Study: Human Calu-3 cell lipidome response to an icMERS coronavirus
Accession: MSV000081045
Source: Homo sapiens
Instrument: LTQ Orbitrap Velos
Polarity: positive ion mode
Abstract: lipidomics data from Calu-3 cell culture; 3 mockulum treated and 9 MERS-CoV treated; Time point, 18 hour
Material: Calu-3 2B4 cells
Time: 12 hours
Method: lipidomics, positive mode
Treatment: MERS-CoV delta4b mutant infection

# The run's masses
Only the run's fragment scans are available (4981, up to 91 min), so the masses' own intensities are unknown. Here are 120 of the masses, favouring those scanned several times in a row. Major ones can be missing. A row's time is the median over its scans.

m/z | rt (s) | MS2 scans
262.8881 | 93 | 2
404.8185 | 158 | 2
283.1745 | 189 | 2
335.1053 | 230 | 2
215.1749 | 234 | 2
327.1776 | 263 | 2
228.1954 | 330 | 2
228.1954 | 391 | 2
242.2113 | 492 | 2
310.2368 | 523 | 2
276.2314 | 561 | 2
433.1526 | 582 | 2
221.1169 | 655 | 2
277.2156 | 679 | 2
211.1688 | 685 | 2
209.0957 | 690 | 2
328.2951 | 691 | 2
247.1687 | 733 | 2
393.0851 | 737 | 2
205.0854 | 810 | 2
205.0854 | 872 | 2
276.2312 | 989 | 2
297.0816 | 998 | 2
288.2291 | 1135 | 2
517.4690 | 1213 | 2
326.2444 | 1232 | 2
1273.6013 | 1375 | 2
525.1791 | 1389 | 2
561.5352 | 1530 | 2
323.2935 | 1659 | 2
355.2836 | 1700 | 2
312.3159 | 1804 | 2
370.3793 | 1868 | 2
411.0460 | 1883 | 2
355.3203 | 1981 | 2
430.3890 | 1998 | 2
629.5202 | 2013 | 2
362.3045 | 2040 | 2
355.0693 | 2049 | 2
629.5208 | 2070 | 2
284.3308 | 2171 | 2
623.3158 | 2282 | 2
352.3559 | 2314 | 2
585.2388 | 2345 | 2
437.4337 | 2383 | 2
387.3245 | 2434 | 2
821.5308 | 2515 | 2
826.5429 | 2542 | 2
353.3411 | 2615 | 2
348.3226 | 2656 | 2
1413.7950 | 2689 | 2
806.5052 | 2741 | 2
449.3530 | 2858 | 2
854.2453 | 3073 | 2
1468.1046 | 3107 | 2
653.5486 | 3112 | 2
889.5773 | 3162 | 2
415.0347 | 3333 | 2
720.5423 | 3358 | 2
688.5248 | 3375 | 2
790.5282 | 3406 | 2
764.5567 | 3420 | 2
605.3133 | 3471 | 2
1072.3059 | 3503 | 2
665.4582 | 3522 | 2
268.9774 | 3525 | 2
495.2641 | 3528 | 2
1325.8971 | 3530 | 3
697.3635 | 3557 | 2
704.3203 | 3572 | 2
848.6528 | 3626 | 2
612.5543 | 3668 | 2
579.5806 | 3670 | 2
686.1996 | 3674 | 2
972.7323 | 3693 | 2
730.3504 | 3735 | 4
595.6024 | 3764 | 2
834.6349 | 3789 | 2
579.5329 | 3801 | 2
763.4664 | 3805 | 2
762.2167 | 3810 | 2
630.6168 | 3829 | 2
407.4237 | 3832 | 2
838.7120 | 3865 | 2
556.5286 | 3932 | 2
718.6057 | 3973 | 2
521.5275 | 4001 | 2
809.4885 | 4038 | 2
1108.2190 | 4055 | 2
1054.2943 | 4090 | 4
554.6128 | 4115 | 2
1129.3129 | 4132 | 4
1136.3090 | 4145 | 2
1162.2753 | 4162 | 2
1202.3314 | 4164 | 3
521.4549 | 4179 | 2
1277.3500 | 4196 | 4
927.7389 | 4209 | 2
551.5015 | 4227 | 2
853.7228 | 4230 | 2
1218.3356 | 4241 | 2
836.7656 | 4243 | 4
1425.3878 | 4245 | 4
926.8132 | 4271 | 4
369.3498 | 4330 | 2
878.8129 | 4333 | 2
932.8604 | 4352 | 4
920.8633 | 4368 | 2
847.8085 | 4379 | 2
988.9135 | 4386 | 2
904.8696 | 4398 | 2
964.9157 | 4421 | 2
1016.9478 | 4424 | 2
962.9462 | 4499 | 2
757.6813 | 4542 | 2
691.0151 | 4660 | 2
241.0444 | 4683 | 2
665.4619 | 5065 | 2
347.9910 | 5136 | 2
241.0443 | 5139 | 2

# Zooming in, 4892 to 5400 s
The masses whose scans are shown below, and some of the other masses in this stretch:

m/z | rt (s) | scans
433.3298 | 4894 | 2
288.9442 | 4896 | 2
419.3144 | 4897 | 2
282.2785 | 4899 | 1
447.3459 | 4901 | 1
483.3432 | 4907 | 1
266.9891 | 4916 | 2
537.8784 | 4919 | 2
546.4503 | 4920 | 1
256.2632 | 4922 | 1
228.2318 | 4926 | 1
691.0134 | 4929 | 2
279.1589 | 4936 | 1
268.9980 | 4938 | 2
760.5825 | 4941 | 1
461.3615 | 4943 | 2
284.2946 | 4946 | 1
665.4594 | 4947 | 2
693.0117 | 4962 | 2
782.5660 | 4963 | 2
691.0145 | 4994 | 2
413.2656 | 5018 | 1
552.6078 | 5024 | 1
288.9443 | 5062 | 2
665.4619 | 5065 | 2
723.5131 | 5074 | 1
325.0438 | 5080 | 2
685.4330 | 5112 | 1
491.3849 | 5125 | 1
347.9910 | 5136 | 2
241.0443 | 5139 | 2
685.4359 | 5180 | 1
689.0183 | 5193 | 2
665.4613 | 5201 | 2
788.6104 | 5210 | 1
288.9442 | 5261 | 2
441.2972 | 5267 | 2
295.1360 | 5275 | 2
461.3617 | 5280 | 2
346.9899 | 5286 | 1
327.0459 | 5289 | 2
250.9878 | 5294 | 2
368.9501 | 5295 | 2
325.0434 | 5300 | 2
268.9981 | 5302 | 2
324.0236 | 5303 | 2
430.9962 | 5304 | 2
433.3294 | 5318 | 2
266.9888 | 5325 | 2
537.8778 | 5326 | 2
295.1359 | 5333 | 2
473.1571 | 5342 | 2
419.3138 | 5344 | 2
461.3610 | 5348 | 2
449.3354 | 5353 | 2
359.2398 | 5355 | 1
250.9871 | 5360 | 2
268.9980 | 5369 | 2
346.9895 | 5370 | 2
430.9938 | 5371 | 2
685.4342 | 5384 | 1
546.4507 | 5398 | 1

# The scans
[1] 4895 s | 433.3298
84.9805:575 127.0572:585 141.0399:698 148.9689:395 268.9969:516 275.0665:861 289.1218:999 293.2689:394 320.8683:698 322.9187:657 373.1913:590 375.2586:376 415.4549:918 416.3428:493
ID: Ion formula probably C27H45O4+. Some main peaks are unassigned, so the spectrum may be mixed.

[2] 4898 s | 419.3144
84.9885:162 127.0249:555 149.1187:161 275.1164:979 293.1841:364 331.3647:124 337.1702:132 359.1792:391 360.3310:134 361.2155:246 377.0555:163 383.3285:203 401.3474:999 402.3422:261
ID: Ion formula probably C26H43O4+. Some main peaks are unassigned, so the spectrum may be mixed.

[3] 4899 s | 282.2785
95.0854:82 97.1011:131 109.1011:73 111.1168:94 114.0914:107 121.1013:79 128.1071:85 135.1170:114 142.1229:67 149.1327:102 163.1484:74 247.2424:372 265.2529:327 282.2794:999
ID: A weak lead: FA 18:1 amide, C18H35NO, [M+H]+.
Fragment ions:
95.0854 C7H11+
97.1011 C7H13+
109.1011 C8H13+
111.1168 C8H15+
114.0914 C6H12NO+
121.1013 C9H13+
128.1071 C7H14NO+
135.1170 C10H15+
142.1229 C8H16NO+
149.1327 C11H17+
247.2424 C18H31+ loss of H2O + NH3
265.2529 C18H33O+ loss of NH3
282.2794 precursor

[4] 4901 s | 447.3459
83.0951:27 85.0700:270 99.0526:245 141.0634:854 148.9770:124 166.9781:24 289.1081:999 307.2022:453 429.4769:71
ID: Ion formula probably C28H47O4+. A better scan would help confirm this. Some main peaks are unassigned, so the spectrum may be mixed.

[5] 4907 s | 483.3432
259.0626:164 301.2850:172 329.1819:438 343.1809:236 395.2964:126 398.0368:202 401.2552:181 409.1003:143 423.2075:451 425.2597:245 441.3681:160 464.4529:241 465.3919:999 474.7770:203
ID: Ion formula probably C29H48NaO4+. This ion alone may not settle the call.

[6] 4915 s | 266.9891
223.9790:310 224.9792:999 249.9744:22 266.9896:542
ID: Likely inorganic or metal-containing ion.

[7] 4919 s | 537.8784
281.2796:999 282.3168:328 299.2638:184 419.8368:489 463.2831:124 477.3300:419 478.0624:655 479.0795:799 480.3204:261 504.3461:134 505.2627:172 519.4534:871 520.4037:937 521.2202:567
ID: Likely inorganic or metal-containing ion. A better scan would help confirm this.

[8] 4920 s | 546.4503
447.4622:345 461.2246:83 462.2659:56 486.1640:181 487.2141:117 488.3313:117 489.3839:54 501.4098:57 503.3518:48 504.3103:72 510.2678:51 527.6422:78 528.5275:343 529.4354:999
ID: Ion formula probably C34H60NO4+. A better scan would help confirm this. Some main peaks are unassigned, so the spectrum may be mixed.

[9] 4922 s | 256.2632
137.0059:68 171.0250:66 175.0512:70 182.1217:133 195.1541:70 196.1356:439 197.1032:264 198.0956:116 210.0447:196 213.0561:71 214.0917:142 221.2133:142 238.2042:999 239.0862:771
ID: Ion formula probably C16H34NO+. A better scan would help confirm this. Some main peaks are unassigned, so the spectrum may be mixed.

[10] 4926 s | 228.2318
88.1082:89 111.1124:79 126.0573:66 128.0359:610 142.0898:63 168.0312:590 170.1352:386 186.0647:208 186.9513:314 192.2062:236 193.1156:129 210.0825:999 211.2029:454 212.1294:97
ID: Ion formula probably C14H30NO+. Some main peaks are unassigned, so the spectrum may be mixed.

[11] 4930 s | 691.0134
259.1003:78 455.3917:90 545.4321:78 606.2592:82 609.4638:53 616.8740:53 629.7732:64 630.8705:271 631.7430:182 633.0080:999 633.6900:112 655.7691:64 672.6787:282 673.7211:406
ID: Likely inorganic or metal-containing ion. A better scan would help confirm this.

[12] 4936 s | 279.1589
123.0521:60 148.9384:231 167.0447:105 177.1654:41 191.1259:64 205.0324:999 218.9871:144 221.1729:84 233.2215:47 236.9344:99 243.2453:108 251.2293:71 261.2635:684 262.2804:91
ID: Ion formula probably C16H23O4+. A better scan would help confirm this. Some main peaks are unassigned, so the spectrum may be mixed.

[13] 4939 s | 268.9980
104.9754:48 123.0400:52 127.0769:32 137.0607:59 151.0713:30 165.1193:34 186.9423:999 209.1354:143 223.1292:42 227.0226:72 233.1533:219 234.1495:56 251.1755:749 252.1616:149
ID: Probably not a sample metabolite as such: salt cluster ion, C6H9O6Na4+. A better scan would help confirm this.

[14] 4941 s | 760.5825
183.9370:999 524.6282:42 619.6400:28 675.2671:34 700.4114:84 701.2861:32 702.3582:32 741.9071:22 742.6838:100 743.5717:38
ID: Ion formula probably C42H83NO8P+. Some main peaks are unassigned, so the spectrum may be mixed.

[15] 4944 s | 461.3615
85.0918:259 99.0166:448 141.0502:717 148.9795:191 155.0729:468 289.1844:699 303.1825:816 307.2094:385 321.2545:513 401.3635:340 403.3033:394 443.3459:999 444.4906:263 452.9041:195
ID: Ion formula probably C29H49O4+. A better scan would help confirm this. Some main peaks are unassigned, so the spectrum may be mixed.

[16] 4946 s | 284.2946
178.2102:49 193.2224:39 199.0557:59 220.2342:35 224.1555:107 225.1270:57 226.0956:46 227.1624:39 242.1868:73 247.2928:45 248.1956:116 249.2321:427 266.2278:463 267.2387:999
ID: Ion formula probably C18H38NO+. Some main peaks are unassigned, so the spectrum may be mixed.

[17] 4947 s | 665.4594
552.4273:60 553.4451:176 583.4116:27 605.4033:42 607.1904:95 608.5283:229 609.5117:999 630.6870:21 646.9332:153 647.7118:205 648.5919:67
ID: Ion formula probably C42H64O4P+. The selected precursor is its M+2 isotope peak.

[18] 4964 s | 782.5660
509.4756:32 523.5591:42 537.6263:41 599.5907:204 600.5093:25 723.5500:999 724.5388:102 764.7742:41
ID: The ion is C42H82NNaO8P+. A better scan would help confirm this.

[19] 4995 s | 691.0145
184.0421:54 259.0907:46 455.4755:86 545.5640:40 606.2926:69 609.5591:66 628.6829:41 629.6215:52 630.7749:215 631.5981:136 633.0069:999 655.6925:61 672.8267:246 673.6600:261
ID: Likely inorganic or metal-containing ion. A better scan would help confirm this.

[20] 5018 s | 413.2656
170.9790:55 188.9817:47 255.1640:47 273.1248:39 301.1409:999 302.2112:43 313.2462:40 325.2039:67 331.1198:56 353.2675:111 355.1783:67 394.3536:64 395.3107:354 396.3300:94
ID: Ion formula probably C24H38NaO4+.
Fragment ions:
301.1409 C16H22NaO4+
Ranked candidates for C24H38O4 [M+Na]+:
Diisooctyl phthalate, CC(C)CCCCCOC(=O)c1ccccc1C(=O)OCCCCCC(C)C 0.06
Dioctyl Phthalate, CCCCCCCCOC(=O)c1ccccc1C(=O)OCCCCCCCC 0.05
none of these 0.89

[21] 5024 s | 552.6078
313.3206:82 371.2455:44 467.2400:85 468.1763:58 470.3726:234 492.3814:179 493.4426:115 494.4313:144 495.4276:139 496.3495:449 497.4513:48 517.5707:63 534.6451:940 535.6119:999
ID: Ion formula probably C37H78NO+. A better scan would help confirm this.

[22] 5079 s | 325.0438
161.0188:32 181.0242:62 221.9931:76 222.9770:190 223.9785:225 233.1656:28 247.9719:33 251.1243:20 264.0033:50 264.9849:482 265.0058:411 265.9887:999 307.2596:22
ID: Probably not a sample metabolite as such: calcium adduct ion, CaC16H15NO2S+.

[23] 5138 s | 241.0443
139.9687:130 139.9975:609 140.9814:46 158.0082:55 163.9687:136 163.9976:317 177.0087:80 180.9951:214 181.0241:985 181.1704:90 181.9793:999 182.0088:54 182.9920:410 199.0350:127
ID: Precursor loses C2H2O to 199.0350, C2H4O2 to 181.0241. No confident formula. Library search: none.

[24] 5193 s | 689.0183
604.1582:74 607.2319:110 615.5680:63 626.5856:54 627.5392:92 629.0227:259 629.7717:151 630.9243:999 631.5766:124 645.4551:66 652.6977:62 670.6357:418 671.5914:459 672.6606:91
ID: Likely inorganic or metal-containing ion. A better scan would help confirm this.

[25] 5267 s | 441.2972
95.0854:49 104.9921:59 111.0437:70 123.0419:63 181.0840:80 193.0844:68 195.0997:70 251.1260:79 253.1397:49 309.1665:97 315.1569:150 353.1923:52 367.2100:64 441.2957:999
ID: Ion formula probably C26H42NaO4+. A better scan would help confirm this.
Fragment ions:
95.0854 C7H11+
111.0437 C6H7O2+
123.0419 C5H8NaO2+
181.0840 C8H14NaO3+
193.0844 C9H14NaO3+
195.0997 C9H16NaO3+
251.1260 C12H20NaO4+
315.1569 C17H24NaO4+
441.2957 precursor
Ranked candidates for C26H42O4 [M+Na]+:
Diisononyl phthalate, CC(C)CCCCCCOC(=O)c1ccccc1C(=O)OCCCCCCC(C)C 0.19
bis(2-ethylheptyl) benzene-1,2-dicarboxylate, CCCCCC(CC)COC(=O)c1ccccc1C(=O)OCC(CC)CCCCC 0.03
none of these 0.78

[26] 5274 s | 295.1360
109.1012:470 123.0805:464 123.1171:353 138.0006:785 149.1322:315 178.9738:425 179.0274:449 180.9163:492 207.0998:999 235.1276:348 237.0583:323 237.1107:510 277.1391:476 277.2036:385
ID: Small ions: 149.1322 C11H17+, 123.1171 C9H15+, 123.0805 C8H11O+, 109.1012 C8H13+. No confident formula. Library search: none.

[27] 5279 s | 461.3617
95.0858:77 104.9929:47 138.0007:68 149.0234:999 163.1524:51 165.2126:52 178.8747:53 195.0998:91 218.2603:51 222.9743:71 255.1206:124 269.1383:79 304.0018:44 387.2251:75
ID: Ion formula probably C29H49O4+. A better scan would help confirm this.
Fragment ions:
95.0858 C7H11+
149.0234 C8H5O3+
Ranked candidates for C29H48O4 [M+H]+:
1-O-decyl 2-O-undecyl benzene-1,2-dicarboxylate, CCCCCCCCCCCOC(=O)c1ccccc1C(=O)OCCCCCCCCCC 0.09
1-O-decyl 2-O-(9-methyldecyl) benzene-1,2-dicarboxylate, CCCCCCCCCCOC(=O)c1ccccc1C(=O)OCCCCCCCCC(C)C 0.04
none of these 0.87

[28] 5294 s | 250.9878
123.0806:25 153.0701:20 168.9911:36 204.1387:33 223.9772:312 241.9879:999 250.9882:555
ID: Likely inorganic or metal-containing ion.

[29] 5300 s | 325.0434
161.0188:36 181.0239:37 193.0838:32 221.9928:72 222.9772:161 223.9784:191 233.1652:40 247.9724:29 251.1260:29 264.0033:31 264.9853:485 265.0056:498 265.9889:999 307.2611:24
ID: Probably not a sample metabolite as such: calcium adduct ion, CaC16H15NO2S+.

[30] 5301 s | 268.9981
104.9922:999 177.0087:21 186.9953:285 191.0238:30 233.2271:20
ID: Probably not a sample metabolite as such: salt cluster ion, C6H9O6Na4+.

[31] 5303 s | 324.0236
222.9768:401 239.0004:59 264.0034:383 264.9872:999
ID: Precursor loses C2H4O2 to 264.0034. Ranked ion formulas (unconfirmed): C8H16KNO8P+ 0.65. If right, neutral C8H16NO8P, [M+K]+. If C8H16KNO8P+: peaks explained: 264.9872 C6H11KO7P+, 264.0034 C6H12KNO6P+, 222.9768 C4H9KO6P+. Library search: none.

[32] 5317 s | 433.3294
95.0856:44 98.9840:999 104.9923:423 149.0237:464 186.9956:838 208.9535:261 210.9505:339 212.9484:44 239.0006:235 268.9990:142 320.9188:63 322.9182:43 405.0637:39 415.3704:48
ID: Ion formula probably C27H45O4+. A better scan would help confirm this. Some main peaks are unassigned, so the spectrum may be mixed.

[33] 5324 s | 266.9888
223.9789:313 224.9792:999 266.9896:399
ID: Likely inorganic or metal-containing ion.

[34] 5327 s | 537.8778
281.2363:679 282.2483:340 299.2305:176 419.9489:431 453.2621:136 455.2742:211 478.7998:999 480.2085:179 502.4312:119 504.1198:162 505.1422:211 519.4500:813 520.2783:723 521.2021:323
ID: Likely inorganic or metal-containing ion. A better scan would help confirm this.

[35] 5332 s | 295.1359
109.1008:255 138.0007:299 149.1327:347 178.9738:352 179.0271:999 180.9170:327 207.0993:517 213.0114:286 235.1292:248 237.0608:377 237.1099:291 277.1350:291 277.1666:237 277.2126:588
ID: Small ions: 149.1327 C11H17+, 109.1008 C8H13+. No confident formula. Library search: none.

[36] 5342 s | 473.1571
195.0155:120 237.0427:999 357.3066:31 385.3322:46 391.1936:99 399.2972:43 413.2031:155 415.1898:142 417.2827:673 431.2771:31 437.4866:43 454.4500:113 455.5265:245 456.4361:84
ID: Ion formula probably C23H26ClN4O5+.

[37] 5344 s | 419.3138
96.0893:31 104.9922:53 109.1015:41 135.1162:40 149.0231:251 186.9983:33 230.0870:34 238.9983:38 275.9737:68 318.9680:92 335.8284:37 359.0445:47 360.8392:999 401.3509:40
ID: The ion is C26H43O4+. A better scan would help confirm this.

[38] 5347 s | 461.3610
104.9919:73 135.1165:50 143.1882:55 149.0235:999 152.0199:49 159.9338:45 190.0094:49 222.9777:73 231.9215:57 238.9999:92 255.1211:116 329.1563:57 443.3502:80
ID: Ion formula probably C29H49O4+. A better scan would help confirm this.
Fragment ions:
135.1165 C10H15+
149.0235 C8H5O3+
Ranked candidates for C29H48O4 [M+H]+:
1-O-decyl 2-O-undecyl benzene-1,2-dicarboxylate, CCCCCCCCCCCOC(=O)c1ccccc1C(=O)OCCCCCCCCCC 0.12
1-O-decyl 2-O-(9-methyldecyl) benzene-1,2-dicarboxylate, CCCCCCCCCCOC(=O)c1ccccc1C(=O)OCCCCCCCCC(C)C 0.06
CCCCCCCCCCCCCCOC(=O)c1ccccc1C(=O)OC(C)CCC(C)C 0.04
1-O-hexadecyl 2-O-(3-methylbutyl) benzene-1,2-dicarboxylate, CCCCCCCCCCCCCCCCOC(=O)c1ccccc1C(=O)OCCC(C)C 0.04
2-O-(8-methylnonyl) 1-O-undecyl benzene-1,2-dicarboxylate, CCCCCCCCCCCOC(=O)c1ccccc1C(=O)OCCCCCCCC(C)C 0.03
none of these 0.71

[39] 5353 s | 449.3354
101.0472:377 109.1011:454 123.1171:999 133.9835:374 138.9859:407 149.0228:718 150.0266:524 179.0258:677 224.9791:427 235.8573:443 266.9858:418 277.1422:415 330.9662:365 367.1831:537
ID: Ion formula probably C26H45N2O4+. A better scan would help confirm this.

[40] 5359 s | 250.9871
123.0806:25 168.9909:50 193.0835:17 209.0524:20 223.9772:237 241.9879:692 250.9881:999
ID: Likely inorganic or metal-containing ion.

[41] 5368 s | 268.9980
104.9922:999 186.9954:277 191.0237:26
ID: Probably not a sample metabolite as such: salt cluster ion, C6H9O6Na4+.

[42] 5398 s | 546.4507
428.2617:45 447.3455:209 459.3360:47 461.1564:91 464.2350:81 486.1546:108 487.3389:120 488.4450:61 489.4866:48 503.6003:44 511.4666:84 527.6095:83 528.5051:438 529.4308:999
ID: Ion formula probably C34H60NO4+.

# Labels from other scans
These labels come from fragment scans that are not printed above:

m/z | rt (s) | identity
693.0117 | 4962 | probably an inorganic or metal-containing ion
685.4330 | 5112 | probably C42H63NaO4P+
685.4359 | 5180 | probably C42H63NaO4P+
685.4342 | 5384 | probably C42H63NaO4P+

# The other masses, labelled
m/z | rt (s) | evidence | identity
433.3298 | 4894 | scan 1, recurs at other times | tentatively C27H45O4+ (the spectrum may be mixed) (perhaps background, or a peak's tail)
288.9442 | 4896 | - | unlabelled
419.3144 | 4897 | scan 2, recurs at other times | tentatively C26H43O4+ (the spectrum may be mixed) (perhaps background, or a peak's tail)
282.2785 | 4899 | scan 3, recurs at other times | tentatively FA 18:1 amide, C18H35NO [M+H]+, usually a lab contaminant (perhaps background, or a peak's tail)
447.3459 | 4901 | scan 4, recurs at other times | tentatively C28H47O4+ (the spectrum may be mixed) (perhaps background, or a peak's tail)
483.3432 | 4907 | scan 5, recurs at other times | tentatively C29H48NaO4+ (perhaps background, or a peak's tail)
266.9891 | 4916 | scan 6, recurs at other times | probably an inorganic or metal-containing ion (perhaps background, or a peak's tail)
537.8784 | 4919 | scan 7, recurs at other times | probably an inorganic or metal-containing ion (perhaps background, or a peak's tail)
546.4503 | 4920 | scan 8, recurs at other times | tentatively C34H60NO4+ (the spectrum may be mixed) (perhaps background, or a peak's tail)
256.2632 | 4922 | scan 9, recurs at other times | tentatively C16H34NO+ (the spectrum may be mixed) (perhaps background, or a peak's tail)
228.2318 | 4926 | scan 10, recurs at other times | tentatively C14H30NO+ (the spectrum may be mixed) (perhaps background, or a peak's tail)
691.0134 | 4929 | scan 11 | probably an inorganic or metal-containing ion
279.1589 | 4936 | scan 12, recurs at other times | tentatively C16H23O4+ (the spectrum may be mixed) (perhaps background, or a peak's tail)
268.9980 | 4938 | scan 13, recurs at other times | probably a salt cluster ion (perhaps background, or a peak's tail)
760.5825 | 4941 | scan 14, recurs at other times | tentatively C42H83NO8P+ (the spectrum may be mixed) (perhaps background, or a peak's tail)
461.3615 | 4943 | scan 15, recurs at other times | tentatively C29H49O4+ (the spectrum may be mixed) (perhaps background, or a peak's tail)
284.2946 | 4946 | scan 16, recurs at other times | tentatively C18H38NO+ (the spectrum may be mixed) (perhaps background, or a peak's tail)
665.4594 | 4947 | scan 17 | perhaps an isotope peak of C42H64O4P+
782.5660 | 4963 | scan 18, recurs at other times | probably C42H82NNaO8P+ (perhaps background, or a peak's tail)
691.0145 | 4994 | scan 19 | probably an inorganic or metal-containing ion
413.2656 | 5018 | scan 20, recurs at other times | tentatively C24H38NaO4+ (perhaps background, or a peak's tail)
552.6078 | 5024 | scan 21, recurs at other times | tentatively C37H78NO+ (perhaps background, or a peak's tail)
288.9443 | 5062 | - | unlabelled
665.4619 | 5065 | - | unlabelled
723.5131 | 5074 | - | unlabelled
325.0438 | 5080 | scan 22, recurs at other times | probably a calcium adduct ion (perhaps background, or a peak's tail)
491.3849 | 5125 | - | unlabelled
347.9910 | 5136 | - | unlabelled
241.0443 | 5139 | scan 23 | unlabelled
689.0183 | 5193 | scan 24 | probably an inorganic or metal-containing ion
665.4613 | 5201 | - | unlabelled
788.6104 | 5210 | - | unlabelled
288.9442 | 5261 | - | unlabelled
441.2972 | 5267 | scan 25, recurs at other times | tentatively C26H42NaO4+ (perhaps background, or a peak's tail)
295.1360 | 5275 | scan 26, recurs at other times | unlabelled (perhaps background, or a peak's tail)
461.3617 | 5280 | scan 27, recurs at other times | tentatively C29H49O4+ (perhaps background, or a peak's tail)
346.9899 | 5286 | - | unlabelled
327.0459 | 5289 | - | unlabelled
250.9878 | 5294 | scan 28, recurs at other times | probably an inorganic or metal-containing ion (perhaps background, or a peak's tail)
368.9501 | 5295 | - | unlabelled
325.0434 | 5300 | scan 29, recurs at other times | probably a calcium adduct ion (perhaps background, or a peak's tail)
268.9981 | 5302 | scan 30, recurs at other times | probably a salt cluster ion (perhaps background, or a peak's tail)
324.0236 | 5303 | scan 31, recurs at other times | unlabelled (perhaps background, or a peak's tail)
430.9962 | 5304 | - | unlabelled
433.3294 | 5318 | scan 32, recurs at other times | tentatively C27H45O4+ (the spectrum may be mixed) (perhaps background, or a peak's tail)
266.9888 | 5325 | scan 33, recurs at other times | probably an inorganic or metal-containing ion (perhaps background, or a peak's tail)
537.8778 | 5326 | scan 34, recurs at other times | probably an inorganic or metal-containing ion (perhaps background, or a peak's tail)
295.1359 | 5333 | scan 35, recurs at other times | unlabelled (perhaps background, or a peak's tail)
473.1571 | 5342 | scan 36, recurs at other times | tentatively C23H26ClN4O5+ (perhaps background, or a peak's tail)
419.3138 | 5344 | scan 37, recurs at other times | probably C26H43O4+ (perhaps background, or a peak's tail)
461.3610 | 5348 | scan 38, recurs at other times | tentatively C29H49O4+ (perhaps background, or a peak's tail)
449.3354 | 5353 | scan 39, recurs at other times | tentatively C26H45N2O4+ (perhaps background, or a peak's tail)
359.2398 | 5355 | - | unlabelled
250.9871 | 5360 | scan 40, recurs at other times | probably an inorganic or metal-containing ion (perhaps background, or a peak's tail)
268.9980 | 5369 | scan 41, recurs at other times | probably a salt cluster ion (perhaps background, or a peak's tail)
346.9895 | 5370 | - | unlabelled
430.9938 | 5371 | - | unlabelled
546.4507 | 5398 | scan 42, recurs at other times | tentatively C34H60NO4+ (perhaps background, or a peak's tail)